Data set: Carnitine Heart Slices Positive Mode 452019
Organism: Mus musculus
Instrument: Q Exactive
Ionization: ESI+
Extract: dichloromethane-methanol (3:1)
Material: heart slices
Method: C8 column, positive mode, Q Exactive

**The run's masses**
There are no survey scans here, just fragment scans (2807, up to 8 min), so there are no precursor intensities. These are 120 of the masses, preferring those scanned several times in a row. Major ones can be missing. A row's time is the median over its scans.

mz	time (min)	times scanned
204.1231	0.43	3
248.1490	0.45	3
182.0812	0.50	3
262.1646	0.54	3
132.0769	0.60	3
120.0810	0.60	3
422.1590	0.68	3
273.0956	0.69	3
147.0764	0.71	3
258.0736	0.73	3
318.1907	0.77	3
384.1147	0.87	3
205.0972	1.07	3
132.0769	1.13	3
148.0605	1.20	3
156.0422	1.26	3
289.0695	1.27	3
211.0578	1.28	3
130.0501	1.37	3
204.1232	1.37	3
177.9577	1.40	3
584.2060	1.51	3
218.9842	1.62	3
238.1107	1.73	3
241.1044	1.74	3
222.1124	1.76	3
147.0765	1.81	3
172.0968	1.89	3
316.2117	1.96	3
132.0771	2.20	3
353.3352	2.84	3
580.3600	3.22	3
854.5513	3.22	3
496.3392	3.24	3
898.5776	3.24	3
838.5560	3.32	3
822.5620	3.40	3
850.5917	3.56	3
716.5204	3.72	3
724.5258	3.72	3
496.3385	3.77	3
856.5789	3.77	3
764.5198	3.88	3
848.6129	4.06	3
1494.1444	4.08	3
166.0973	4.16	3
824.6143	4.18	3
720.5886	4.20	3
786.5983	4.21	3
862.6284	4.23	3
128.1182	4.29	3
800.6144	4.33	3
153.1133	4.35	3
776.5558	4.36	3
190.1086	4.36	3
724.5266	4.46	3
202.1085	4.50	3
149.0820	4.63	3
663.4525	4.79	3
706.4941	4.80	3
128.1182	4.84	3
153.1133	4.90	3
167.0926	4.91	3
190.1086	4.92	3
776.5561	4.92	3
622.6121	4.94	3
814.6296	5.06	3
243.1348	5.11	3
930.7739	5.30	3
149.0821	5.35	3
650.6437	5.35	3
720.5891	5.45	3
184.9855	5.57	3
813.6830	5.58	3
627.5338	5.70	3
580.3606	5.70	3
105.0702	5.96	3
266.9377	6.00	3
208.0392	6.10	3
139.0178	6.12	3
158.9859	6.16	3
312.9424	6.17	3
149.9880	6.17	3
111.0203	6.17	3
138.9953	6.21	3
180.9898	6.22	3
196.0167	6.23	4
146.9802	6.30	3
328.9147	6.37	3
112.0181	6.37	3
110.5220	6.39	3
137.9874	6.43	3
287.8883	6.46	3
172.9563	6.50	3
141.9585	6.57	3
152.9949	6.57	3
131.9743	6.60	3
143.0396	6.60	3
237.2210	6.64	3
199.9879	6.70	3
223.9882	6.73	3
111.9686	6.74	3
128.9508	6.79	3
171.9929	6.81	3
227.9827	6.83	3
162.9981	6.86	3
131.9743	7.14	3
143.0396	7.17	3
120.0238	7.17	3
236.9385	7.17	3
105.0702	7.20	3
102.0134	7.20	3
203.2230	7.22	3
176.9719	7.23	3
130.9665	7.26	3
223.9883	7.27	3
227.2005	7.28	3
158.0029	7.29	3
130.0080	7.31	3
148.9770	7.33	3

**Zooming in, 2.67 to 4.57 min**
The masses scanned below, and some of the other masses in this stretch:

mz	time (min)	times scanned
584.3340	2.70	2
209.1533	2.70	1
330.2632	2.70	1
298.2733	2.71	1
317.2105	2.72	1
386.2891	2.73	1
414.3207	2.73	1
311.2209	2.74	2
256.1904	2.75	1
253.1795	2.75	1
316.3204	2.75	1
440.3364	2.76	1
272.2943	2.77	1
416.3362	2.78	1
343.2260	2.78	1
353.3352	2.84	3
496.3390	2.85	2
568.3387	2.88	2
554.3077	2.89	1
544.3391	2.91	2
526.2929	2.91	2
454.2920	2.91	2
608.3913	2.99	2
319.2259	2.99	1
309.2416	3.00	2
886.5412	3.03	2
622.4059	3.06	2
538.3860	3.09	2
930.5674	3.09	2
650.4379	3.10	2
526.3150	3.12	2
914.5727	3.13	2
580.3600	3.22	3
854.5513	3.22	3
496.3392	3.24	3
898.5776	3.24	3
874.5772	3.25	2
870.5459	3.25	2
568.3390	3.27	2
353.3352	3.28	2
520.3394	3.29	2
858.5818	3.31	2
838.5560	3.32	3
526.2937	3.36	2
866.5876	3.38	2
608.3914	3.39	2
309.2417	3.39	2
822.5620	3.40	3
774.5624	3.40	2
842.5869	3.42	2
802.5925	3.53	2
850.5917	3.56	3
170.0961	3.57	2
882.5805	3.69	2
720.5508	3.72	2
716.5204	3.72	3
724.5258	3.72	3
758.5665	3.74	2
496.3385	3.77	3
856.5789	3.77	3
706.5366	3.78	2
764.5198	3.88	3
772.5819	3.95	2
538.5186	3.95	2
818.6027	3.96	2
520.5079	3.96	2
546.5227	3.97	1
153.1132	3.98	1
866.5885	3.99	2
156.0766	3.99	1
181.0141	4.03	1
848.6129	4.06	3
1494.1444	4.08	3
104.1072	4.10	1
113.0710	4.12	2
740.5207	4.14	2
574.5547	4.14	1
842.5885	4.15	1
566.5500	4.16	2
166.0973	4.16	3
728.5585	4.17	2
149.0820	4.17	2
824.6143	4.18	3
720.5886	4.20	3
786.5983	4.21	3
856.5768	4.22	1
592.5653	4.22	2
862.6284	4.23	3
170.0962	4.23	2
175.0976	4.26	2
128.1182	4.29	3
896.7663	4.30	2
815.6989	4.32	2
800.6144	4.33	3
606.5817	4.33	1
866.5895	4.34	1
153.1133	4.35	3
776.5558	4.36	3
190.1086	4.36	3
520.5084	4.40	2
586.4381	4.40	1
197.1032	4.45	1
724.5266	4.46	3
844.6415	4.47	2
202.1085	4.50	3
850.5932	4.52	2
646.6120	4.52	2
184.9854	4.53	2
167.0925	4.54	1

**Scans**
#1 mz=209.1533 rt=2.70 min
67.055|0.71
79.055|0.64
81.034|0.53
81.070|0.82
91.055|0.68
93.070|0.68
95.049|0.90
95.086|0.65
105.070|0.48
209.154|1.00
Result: The ion is C13H21O2+.
Fragment ions: 209.154 = precursor; 105.070 = C8H9+; 95.086 = C7H11+; 95.049 = C6H7O+; 93.070 = C7H9+; 91.055 = C7H7+; 81.070 = C6H9+; 81.034 = C5H5O+; 79.055 = C6H7+; 67.055 = C5H7+

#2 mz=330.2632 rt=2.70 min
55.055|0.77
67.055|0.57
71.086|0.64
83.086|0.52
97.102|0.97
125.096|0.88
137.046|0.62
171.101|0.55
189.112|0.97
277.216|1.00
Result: Ion C18H36NO4+, likely [M+NH4]+ of C18H32O4; structure open. Class: Fatty Acyls.
Fragment ions: 277.216 = C18H29O2+ loss of 2 H2O + NH3; 189.112 = C9H17O4+; 171.101 = C9H15O3+; 125.096 = C8H13O+; 97.102 = C7H13+; 83.086 = C6H11+; 71.086 = C5H11+; 67.055 = C5H7+; 55.055 = C4H7+

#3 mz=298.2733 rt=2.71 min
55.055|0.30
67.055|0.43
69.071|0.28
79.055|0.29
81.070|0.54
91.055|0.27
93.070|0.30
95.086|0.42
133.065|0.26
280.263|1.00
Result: The ion is C18H36NO2+.
Fragment ions: 280.263 = C18H34NO+ loss of H2O; 95.086 = C7H11+; 93.070 = C7H9+; 91.055 = C7H7+; 81.070 = C6H9+; 79.055 = C6H7+; 69.071 = C5H9+; 67.055 = C5H7+; 55.055 = C4H7+

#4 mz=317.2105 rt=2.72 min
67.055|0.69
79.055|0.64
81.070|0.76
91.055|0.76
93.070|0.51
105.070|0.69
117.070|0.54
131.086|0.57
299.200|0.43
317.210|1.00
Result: The ion is C20H29O3+.
Fragment ions: 317.210 = precursor; 131.086 = C10H11+; 117.070 = C9H9+; 105.070 = C8H9+; 93.070 = C7H9+; 91.055 = C7H7+; 81.070 = C6H9+; 79.055 = C6H7+; 67.055 = C5H7+

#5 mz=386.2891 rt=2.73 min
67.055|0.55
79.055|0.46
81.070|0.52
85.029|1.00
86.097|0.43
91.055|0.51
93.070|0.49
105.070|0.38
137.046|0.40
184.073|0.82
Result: Lipid: CAR 14:1;O (C21H39NO5, [M+H]+).
Fragment ions: 137.046 = C4H9O5+; 105.070 = C8H9+; 93.070 = C7H9+; 91.055 = C7H7+; 86.097 = C5H12N+; 85.029 = C4H5O2+; 81.070 = C6H9+; 79.055 = C6H7+; 67.055 = C5H7+

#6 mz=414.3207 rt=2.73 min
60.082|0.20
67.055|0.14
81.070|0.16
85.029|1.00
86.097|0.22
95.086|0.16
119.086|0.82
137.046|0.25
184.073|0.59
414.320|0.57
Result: acylcarnitine; CAR 16:1;O; C23H43NO5; [M+H]+.
Fragment ions: 414.320 = precursor; 137.046 = C4H9O5+; 119.086 = C9H11+; 95.086 = C7H11+; 86.097 = C5H12N+; 85.029 = C4H5O2+; 81.070 = C6H9+; 67.055 = C5H7+; 60.082 = C3H10N+

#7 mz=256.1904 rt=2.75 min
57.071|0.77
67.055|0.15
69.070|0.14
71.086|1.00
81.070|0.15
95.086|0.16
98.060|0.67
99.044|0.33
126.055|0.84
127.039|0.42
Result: The ion is C14H26NO3+.
Fragment ions: 127.039 = C6H7O3+; 126.055 = C6H8NO2+; 99.044 = C5H7O2+; 98.060 = C5H8NO+; 95.086 = C7H11+; 81.070 = C6H9+; 71.086 = C5H11+; 69.070 = C5H9+; 67.055 = C5H7+; 57.071 = C4H9+

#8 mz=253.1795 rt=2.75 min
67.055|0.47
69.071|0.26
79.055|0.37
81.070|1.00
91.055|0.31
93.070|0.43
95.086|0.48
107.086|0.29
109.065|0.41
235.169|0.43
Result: The ion is C15H25O3+.
Fragment ions: 235.169 = C15H23O2+ loss of H2O; 109.065 = C7H9O+; 107.086 = C8H11+; 95.086 = C7H11+; 93.070 = C7H9+; 91.055 = C7H7+; 81.070 = C6H9+; 79.055 = C6H7+; 69.071 = C5H9+; 67.055 = C5H7+

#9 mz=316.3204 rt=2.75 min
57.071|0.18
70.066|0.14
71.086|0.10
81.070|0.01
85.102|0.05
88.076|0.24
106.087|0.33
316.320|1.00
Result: The ion is C19H42NO2+.
Fragment ions: 316.320 = precursor; 85.102 = C6H13+; 81.070 = C6H9+; 71.086 = C5H11+; 57.071 = C4H9+

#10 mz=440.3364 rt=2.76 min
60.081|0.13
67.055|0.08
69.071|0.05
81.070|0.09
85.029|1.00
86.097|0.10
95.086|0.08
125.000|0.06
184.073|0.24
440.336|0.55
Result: acylcarnitine; CAR 18:2;O; C25H45NO5; [M+H]+.
Fragment ions: 440.336 = precursor; 95.086 = C7H11+; 86.097 = C5H12N+; 85.029 = C4H5O2+; 81.070 = C6H9+; 69.071 = C5H9+; 67.055 = C5H7+; 60.081 = C3H10N+

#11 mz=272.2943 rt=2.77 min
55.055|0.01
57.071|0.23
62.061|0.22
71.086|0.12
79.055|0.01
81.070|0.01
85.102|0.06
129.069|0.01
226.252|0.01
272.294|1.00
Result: Ion C17H38NO+, likely [M+H]+ of C17H37NO; structure open.
Fragment ions: 272.294 = precursor; 85.102 = C6H13+; 81.070 = C6H9+; 71.086 = C5H11+; 62.061 = C2H8NO+; 57.071 = C4H9+; 55.055 = C4H7+
Possible structures for C17H37NO [M+H]+ (probability): CCCCCCCCCCCCCC(C)NCCO (in silico): 0.12; 2-pentadecoxyethanamine, CCCCCCCCCCCCCCCOCCN: 0.10; something else: 0.78

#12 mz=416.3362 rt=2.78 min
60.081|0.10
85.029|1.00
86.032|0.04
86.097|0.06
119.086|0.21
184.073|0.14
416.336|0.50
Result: Fragments are those of a acylcarnitine. Mass fits CAR 16:0;O, C23H45NO5, as [M+H]+.
Fragment ions: 416.336 = precursor; 119.086 = C9H11+; 86.097 = C5H12N+; 85.029 = C4H5O2+; 60.081 = C3H10N+

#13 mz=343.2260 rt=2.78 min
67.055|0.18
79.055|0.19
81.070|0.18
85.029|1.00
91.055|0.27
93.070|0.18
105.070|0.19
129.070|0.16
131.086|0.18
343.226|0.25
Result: The ion is C22H31O3+.
Fragment ions: 343.226 = precursor; 131.086 = C10H11+; 129.070 = C10H9+; 105.070 = C8H9+; 93.070 = C7H9+; 91.055 = C7H7+; 85.029 = C4H5O2+; 81.070 = C6H9+; 79.055 = C6H7+; 67.055 = C5H7+

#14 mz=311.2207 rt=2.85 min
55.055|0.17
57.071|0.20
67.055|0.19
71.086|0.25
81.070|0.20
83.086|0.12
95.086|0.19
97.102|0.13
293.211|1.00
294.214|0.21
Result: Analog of FA 18:3;O; mass difference +15.9949, +O. Ion C18H31O4+, neutral C18H30O4. The formula is firmer than the structure.
Fragment ions: 293.211 = C18H29O3+ loss of H2O; 97.102 = C7H13+; 95.086 = C7H11+; 83.086 = C6H11+; 81.070 = C6H9+; 71.086 = C5H11+; 67.055 = C5H7+; 57.071 = C4H9+; 55.055 = C4H7+

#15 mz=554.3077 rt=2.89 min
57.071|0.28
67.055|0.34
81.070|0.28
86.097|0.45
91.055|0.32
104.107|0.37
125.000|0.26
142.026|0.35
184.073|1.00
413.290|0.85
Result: The ion is C25H49NO10P+. Class: Glycerophospholipids.
Fragment ions: 413.290 = C23H41O6+; 142.026 = C2H9NO4P+; 125.000 = C2H6O4P+; 104.107 = C5H14NO+; 91.055 = C7H7+; 86.097 = C5H12N+; 81.070 = C6H9+; 67.055 = C5H7+; 57.071 = C4H9+

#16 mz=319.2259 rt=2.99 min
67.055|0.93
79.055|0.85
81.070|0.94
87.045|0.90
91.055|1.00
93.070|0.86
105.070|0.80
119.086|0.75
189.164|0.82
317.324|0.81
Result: The ion is C20H31O3+.
Fragment ions: 189.164 = C14H21+; 119.086 = C9H11+; 105.070 = C8H9+; 93.070 = C7H9+; 91.055 = C7H7+; 87.045 = C4H7O2+; 81.070 = C6H9+; 79.055 = C6H7+; 67.055 = C5H7+

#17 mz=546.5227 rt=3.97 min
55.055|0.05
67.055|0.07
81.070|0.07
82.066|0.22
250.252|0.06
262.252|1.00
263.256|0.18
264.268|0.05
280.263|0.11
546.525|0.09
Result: A weak lead: Cer 36:2;O2, C36H69NO3, [M+H-H2O]+.
Fragment ions: 546.525 = precursor; 280.263 = C18H34NO+; 264.268 = C18H34N+; 262.252 = C18H32N+; 82.066 = C5H8N+; 81.070 = C6H9+; 67.055 = C5H7+; 55.055 = C4H7+

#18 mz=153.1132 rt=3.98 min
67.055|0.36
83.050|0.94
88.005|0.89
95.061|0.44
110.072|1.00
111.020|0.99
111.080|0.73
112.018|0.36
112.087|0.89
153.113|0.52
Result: The ion is C7H13N4+.
Fragment ions: 153.113 = precursor; 112.087 = C5H10N3+ loss of C2H3N; 110.072 = C5H8N3+ loss of C2H5N; 95.061 = C5H7N2+ loss of C2H6N2; 67.055 = C5H7+ loss of C2H6N4

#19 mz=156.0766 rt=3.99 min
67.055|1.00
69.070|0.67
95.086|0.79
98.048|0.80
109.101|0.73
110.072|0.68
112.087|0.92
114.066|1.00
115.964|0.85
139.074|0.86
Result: The ion is C6H10N3O2+.
Fragment ions: 139.074 = C6H9N3O+•; 114.066 = C4H8N3O+ loss of C2H2O; 112.087 = C5H10N3+ loss of CO2; 110.072 = C5H8N3+ loss of CH2O2; 69.070 = C5H9+ loss of CHN3O2; 67.055 = C5H7+ loss of CH3N3O2
Possible structures for C6H9N3O2 [M+H]+ (probability): histidine, NC(Cc1c[nH]cn1)C(=O)O: 0.12; something else: 0.88

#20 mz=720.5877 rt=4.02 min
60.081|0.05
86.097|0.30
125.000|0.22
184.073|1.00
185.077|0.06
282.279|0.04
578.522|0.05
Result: Level 3: PC O-32:0 | C40H82NO7P | [M+H]+.
Fragment ions: 282.279 = C18H36NO+; 125.000 = C2H6O4P+; 86.097 = C5H12N+; 60.081 = C3H10N+

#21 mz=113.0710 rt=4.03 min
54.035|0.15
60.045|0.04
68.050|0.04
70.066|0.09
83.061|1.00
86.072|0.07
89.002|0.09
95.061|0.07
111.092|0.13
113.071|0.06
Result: Ion C5H9N2O+, likely [M+H]+ of C5H8N2O; structure open.
Fragment ions: 113.071 = precursor; 95.061 = C5H7N2+ loss of H2O; 83.061 = C4H7N2+ loss of CH2O; 70.066 = C4H8N+ loss of HNCO; 68.050 = C4H6N+ loss of CH3NO; 60.045 = C2H6NO+ loss of C3H3N; 54.035 = C3H4N+ loss of C2H5NO

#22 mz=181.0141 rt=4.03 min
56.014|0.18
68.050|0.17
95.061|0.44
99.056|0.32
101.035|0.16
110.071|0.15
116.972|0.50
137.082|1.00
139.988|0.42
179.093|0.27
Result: By mass alone: 101.035 C3H5N2O2+.

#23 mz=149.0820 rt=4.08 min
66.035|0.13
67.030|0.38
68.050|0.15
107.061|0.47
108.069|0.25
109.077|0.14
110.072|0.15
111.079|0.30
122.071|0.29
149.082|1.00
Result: Ion C7H9N4+, likely [M+H]+ of C7H8N4; structure open.
Fragment ions: 149.082 = precursor; 122.071 = C6H8N3+ loss of HCN; 110.072 = C5H8N3+ loss of C2HN; 109.077 = C6H9N2+ loss of CN2; 108.069 = C6H8N2+•; 107.061 = C6H7N2+ loss of CH2N2; 68.050 = C4H6N+ loss of C3H3N3; 67.030 = C3H3N2+ loss of C4H6N2; 66.035 = C4H4N+ loss of C3H5N3

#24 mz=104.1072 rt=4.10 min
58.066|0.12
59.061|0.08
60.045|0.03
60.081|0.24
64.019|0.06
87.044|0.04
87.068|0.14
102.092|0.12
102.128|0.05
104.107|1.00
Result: Tentative composition C5H14NO+. Possibly formed in the source.

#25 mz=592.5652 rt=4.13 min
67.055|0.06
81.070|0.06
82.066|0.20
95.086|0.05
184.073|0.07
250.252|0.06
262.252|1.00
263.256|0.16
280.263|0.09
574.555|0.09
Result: A weak lead: Cer 38:2;O2, C38H73NO3, [M+H]+.
Fragment ions: 574.555 = C38H72NO2+ loss of H2O; 280.263 = C18H34NO+; 262.252 = C18H32N+; 95.086 = C7H11+; 82.066 = C5H8N+; 81.070 = C6H9+; 67.055 = C5H7+

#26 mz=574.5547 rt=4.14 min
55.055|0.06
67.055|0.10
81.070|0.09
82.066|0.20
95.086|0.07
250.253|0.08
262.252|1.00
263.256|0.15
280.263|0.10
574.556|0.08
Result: Elutes with scan 25, and together they fit one molecule, C38H73NO3, as [M+H]+ there and [M+H-H2O]+ here. Likely the lipid Cer 38:2;O2 (C38H73NO3, [M+H-H2O]+).
Fragment ions: 574.556 = precursor; 280.263 = C18H34NO+; 262.252 = C18H32N+; 250.253 = C17H32N+; 95.086 = C7H11+; 82.066 = C5H8N+; 81.070 = C6H9+; 67.055 = C5H7+; 55.055 = C4H7+

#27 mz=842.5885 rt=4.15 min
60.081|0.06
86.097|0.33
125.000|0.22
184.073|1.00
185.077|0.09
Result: A weak lead: PC 38:4;O2, C46H84NO10P, [M+H]+.
Fragment ions: 125.000 = C2H6O4P+; 86.097 = C5H12N+; 60.081 = C3H10N+

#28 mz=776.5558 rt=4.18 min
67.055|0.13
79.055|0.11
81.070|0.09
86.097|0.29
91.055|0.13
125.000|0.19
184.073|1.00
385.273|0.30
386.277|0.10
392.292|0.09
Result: Tentative composition C45H79NO7P+. Class: Glycerophospholipids.
Fragment ions: 392.292 = C20H43NO4P+; 125.000 = C2H6O4P+; 91.055 = C7H7+; 86.097 = C5H12N+; 81.070 = C6H9+; 79.055 = C6H7+; 67.055 = C5H7+

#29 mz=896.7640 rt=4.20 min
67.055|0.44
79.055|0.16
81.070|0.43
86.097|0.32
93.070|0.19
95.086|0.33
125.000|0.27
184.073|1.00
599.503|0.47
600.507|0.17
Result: The ion is best explained as C57H102NO6+.
Fragment ions: 599.503 = C39H67O4+; 95.086 = C7H11+; 93.070 = C7H9+; 86.097 = C5H12N+; 81.070 = C6H9+; 79.055 = C6H7+; 67.055 = C5H7+

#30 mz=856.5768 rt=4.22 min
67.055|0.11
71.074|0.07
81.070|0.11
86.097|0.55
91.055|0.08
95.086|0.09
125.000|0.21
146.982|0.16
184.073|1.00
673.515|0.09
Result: Tentative composition C48H84NNaO8P+. This scan alone may not settle the call.
Fragment ions: 146.982 = C2H5NaO4P+; 95.086 = C7H11+; 91.055 = C7H7+; 86.097 = C5H12N+; 81.070 = C6H9+; 67.055 = C5H7+

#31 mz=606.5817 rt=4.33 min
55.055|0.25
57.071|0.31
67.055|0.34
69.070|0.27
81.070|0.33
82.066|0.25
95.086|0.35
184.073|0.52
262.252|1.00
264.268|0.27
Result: By mass alone: 95.086 C7H11+, 82.066 C5H8N+, 81.070 C6H9+, 69.070 C5H9+, 67.055 C5H7+, 57.071 C4H9+, 55.055 C4H7+.

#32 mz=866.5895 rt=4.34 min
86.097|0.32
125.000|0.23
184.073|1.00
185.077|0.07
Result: A weak lead: PC 40:6;O2, C48H84NO10P, [M+H]+.
Fragment ions: 125.000 = C2H6O4P+; 86.097 = C5H12N+

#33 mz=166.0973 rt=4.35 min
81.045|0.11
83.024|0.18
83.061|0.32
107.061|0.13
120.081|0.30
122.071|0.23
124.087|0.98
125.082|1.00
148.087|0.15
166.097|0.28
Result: Ion C8H12N3O+, likely [M+H]+ of C8H11N3O; structure open.
Fragment ions: 166.097 = precursor; 148.087 = C8H10N3+ loss of H2O; 124.087 = C6H10N3+ loss of C2H2O; 122.071 = C6H8N3+ loss of C2H4O; 107.061 = C6H7N2+ loss of C2H5NO; 83.061 = C4H7N2+ loss of C4H5NO; 83.024 = C3H3N2O+ loss of C5H9N; 81.045 = C4H5N2+ loss of C4H7NO
Possible structures for C8H11N3O [M+H]+ (probability): N-(2,5-dimethylpyrimidin-4-yl)acetamide, CC(=O)Nc1nc(C)ncc1C (in silico): 0.09; CC(=O)Nc1cnc(C)nc1C (in silico): 0.04; CC(=O)Nc1nc(C)cnc1C (in silico): 0.04; something else: 0.83

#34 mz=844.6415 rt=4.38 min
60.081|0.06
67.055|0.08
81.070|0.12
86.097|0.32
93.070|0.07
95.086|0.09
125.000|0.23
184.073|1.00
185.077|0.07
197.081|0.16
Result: By mass alone: 95.086 C7H11+, 93.070 C7H9+, 86.097 C5H12N+, 81.070 C6H9+, 67.055 C5H7+, 60.081 C3H10N+.

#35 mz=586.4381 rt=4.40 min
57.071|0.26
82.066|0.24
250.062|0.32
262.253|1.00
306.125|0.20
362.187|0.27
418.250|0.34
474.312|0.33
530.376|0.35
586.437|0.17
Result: Ion C36H61NO3P+, likely [M+H]+ of C36H60NO3P; structure open. Class: Benzene and substituted derivatives. This scan alone may not settle the call.
Fragment ions: 586.437 = precursor; 530.376 = C32H53NO3P+ loss of C4H8; 474.312 = C28H45NO3P+; 418.250 = C24H37NO3P+; 362.187 = C20H29NO3P+; 306.125 = C16H21NO3P+; 262.253 = C18H32N+; 250.062 = C12H13NO3P+; 82.066 = C5H8N+; 57.071 = C4H9+
Possible structures for C36H60NO3P [M+H]+ (probability): CCCCN(CCCC)P(=O)(Oc1ccc(C(C)(C)C)cc1C(C)(C)C)Oc1ccc(C(C)(C)C)cc1C(C)(C)C (in silico): 0.09; CC(C)(C)c1cc(C(C)(C)C)c(OP(N)(=O)Oc2c(C(C)(C)C)cc(C(C)(C)C)cc2C(C)(C)C)c(C(C)(C)C)c1 (in silico): 0.03; something else: 0.88

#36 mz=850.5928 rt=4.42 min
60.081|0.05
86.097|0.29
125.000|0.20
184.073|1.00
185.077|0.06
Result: A weak lead: PC 40:6;O, C48H84NO9P, [M+H]+.
Fragment ions: 125.000 = C2H6O4P+; 86.097 = C5H12N+; 60.081 = C3H10N+

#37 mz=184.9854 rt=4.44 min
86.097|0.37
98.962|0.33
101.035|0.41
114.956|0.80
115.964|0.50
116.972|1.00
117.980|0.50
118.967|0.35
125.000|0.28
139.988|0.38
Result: Likely inorganic or metal-containing ion.

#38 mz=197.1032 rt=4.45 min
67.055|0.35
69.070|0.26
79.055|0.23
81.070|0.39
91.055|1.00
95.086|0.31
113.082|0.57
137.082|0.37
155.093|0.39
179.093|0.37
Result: Ion C8H13N4O2+, likely [M+H]+ of C8H12N4O2; structure open. This scan alone may not settle the call.
Fragment ions: 179.093 = C8H11N4O+ loss of H2O; 155.093 = C6H11N4O+ loss of C2H2O; 137.082 = C6H9N4+ loss of C2H4O2; 113.082 = C4H9N4+ loss of C4H4O2; 81.070 = C6H9+; 79.055 = C6H7+; 69.070 = C5H9+; 67.055 = C5H7+

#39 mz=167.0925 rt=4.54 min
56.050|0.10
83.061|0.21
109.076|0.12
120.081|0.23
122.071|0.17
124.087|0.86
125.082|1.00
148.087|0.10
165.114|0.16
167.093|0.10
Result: Ion C7H11N4O+, likely [M+H]+ of C7H10N4O; structure open.
Fragment ions: 167.093 = precursor; 125.082 = C5H9N4+ loss of C2H2O; 124.087 = C6H10N3+ loss of HNCO; 122.071 = C6H8N3+ loss of CH3NO; 109.076 = C6H9N2+ loss of CH2N2O; 83.061 = C4H7N2+ loss of C3H4N2O; 56.050 = C3H6N+

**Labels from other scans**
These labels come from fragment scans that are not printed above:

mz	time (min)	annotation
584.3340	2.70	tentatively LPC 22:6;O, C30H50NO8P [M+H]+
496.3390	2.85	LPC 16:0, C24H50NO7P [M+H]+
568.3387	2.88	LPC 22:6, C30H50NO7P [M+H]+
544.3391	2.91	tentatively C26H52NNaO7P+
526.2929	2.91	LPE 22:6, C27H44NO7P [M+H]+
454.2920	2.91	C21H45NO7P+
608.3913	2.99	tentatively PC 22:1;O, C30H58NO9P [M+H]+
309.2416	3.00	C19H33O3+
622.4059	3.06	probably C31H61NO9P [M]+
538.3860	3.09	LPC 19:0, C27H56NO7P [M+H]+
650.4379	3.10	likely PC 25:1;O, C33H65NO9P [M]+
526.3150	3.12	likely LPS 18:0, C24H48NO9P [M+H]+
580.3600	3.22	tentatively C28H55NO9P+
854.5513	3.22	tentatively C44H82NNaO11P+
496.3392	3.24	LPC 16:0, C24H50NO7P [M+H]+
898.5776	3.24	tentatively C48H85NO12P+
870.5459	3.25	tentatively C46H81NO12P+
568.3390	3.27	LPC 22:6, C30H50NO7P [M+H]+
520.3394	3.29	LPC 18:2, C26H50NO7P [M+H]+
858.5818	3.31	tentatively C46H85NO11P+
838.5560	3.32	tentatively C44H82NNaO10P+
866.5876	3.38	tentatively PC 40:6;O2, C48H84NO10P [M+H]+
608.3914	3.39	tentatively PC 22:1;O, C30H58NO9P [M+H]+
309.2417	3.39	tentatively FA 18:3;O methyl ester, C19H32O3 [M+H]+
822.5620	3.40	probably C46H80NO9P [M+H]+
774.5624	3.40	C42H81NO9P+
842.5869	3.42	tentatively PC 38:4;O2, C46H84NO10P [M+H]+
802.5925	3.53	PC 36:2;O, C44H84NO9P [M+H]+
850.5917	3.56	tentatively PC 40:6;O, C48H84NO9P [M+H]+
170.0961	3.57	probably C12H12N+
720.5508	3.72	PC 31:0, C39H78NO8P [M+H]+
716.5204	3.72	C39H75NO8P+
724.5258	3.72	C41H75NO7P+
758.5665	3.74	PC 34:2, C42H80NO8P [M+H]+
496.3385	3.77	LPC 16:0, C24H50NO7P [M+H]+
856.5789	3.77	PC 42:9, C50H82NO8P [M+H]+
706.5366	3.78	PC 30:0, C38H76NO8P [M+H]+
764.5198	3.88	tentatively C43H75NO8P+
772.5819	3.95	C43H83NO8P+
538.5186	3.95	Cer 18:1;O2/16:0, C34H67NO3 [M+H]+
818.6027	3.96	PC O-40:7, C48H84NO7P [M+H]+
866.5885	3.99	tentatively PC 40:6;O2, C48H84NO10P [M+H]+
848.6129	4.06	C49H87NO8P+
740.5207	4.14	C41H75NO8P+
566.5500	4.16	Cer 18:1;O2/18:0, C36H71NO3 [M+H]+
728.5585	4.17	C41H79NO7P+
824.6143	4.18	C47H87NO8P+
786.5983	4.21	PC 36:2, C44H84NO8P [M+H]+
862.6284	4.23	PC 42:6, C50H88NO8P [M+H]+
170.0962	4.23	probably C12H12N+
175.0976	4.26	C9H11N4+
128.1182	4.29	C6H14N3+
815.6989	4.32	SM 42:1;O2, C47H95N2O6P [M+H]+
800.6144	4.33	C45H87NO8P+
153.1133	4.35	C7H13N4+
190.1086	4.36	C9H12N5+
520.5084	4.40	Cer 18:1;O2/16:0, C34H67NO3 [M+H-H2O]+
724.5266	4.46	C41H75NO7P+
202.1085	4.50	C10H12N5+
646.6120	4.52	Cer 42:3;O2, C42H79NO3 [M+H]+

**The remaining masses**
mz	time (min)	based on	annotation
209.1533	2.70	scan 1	C13H21O2+
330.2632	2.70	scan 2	probably C18H32O4 [M+NH4]+
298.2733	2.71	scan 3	C18H36NO2+
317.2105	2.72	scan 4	C20H29O3+
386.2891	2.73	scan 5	CAR 14:1;O, C21H39NO5 [M+H]+
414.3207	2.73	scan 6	CAR 16:1;O, C23H43NO5 [M+H]+
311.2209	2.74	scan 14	C18H31O4+
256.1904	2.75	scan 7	C14H26NO3+
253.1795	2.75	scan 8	C15H25O3+
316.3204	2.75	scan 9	C19H42NO2+
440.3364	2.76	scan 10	CAR 18:2;O, C25H45NO5 [M+H]+
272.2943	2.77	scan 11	probably C17H37NO [M+H]+
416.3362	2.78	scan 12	CAR 16:0;O, C23H45NO5 [M+H]+
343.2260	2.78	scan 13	C22H31O3+
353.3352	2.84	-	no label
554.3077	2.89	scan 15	C25H49NO10P+
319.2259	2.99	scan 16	C20H31O3+
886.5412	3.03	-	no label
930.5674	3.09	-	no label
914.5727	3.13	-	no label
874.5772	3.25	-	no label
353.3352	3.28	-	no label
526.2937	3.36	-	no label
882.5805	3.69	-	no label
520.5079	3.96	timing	probably [M+H-H2O]+ of the molecule that gives 538.5186 (Cer 18:1;O2/16:0)
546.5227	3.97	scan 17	tentatively Cer 36:2;O2, C36H69NO3 [M+H-H2O]+
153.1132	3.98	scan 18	C7H13N4+
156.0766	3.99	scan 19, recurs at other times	C6H10N3O2+ (perhaps background, or a peak's tail)
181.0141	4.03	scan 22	no label
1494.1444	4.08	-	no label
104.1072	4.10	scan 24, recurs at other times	tentatively C5H14NO+ (perhaps background, or a peak's tail)
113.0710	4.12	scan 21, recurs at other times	probably C5H8N2O [M+H]+ (perhaps background, or a peak's tail)
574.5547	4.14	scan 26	likely Cer 38:2;O2, C38H73NO3 [M+H-H2O]+
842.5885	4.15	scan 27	tentatively PC 38:4;O2, C46H84NO10P [M+H]+
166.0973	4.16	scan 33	probably C8H11N3O [M+H]+
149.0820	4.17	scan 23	probably C7H8N4 [M+H]+
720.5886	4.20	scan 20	PC O-32:0, C40H82NO7P [M+H]+
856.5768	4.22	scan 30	tentatively C48H84NNaO8P+
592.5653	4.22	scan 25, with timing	probably [M+H]+ of the molecule that gives 574.5547 (likely Cer 38:2;O2)
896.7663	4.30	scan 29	C57H102NO6+
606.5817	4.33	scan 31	no label
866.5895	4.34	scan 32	tentatively PC 40:6;O2, C48H84NO10P [M+H]+
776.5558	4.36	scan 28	tentatively C45H79NO7P+
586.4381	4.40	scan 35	probably C36H60NO3P [M+H]+
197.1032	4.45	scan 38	probably C8H12N4O2 [M+H]+
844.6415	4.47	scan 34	no label
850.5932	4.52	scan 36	tentatively PC 40:6;O, C48H84NO9P [M+H]+
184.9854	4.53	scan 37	probably an inorganic or metal-containing ion
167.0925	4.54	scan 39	probably C7H10N4O [M+H]+

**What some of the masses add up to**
- At 3.95 min, 2 masses probably come from one molecule, Cer 18:1;O2/16:0 (C34H67NO3): 538.5186 [M+H]+ and 520.5079 [M+H-H2O]+.
- At 4.14 min, 2 masses probably come from one molecule, likely Cer 38:2;O2 (C38H73NO3): 574.5547 [M+H-H2O]+ and 592.5653 [M+H]+.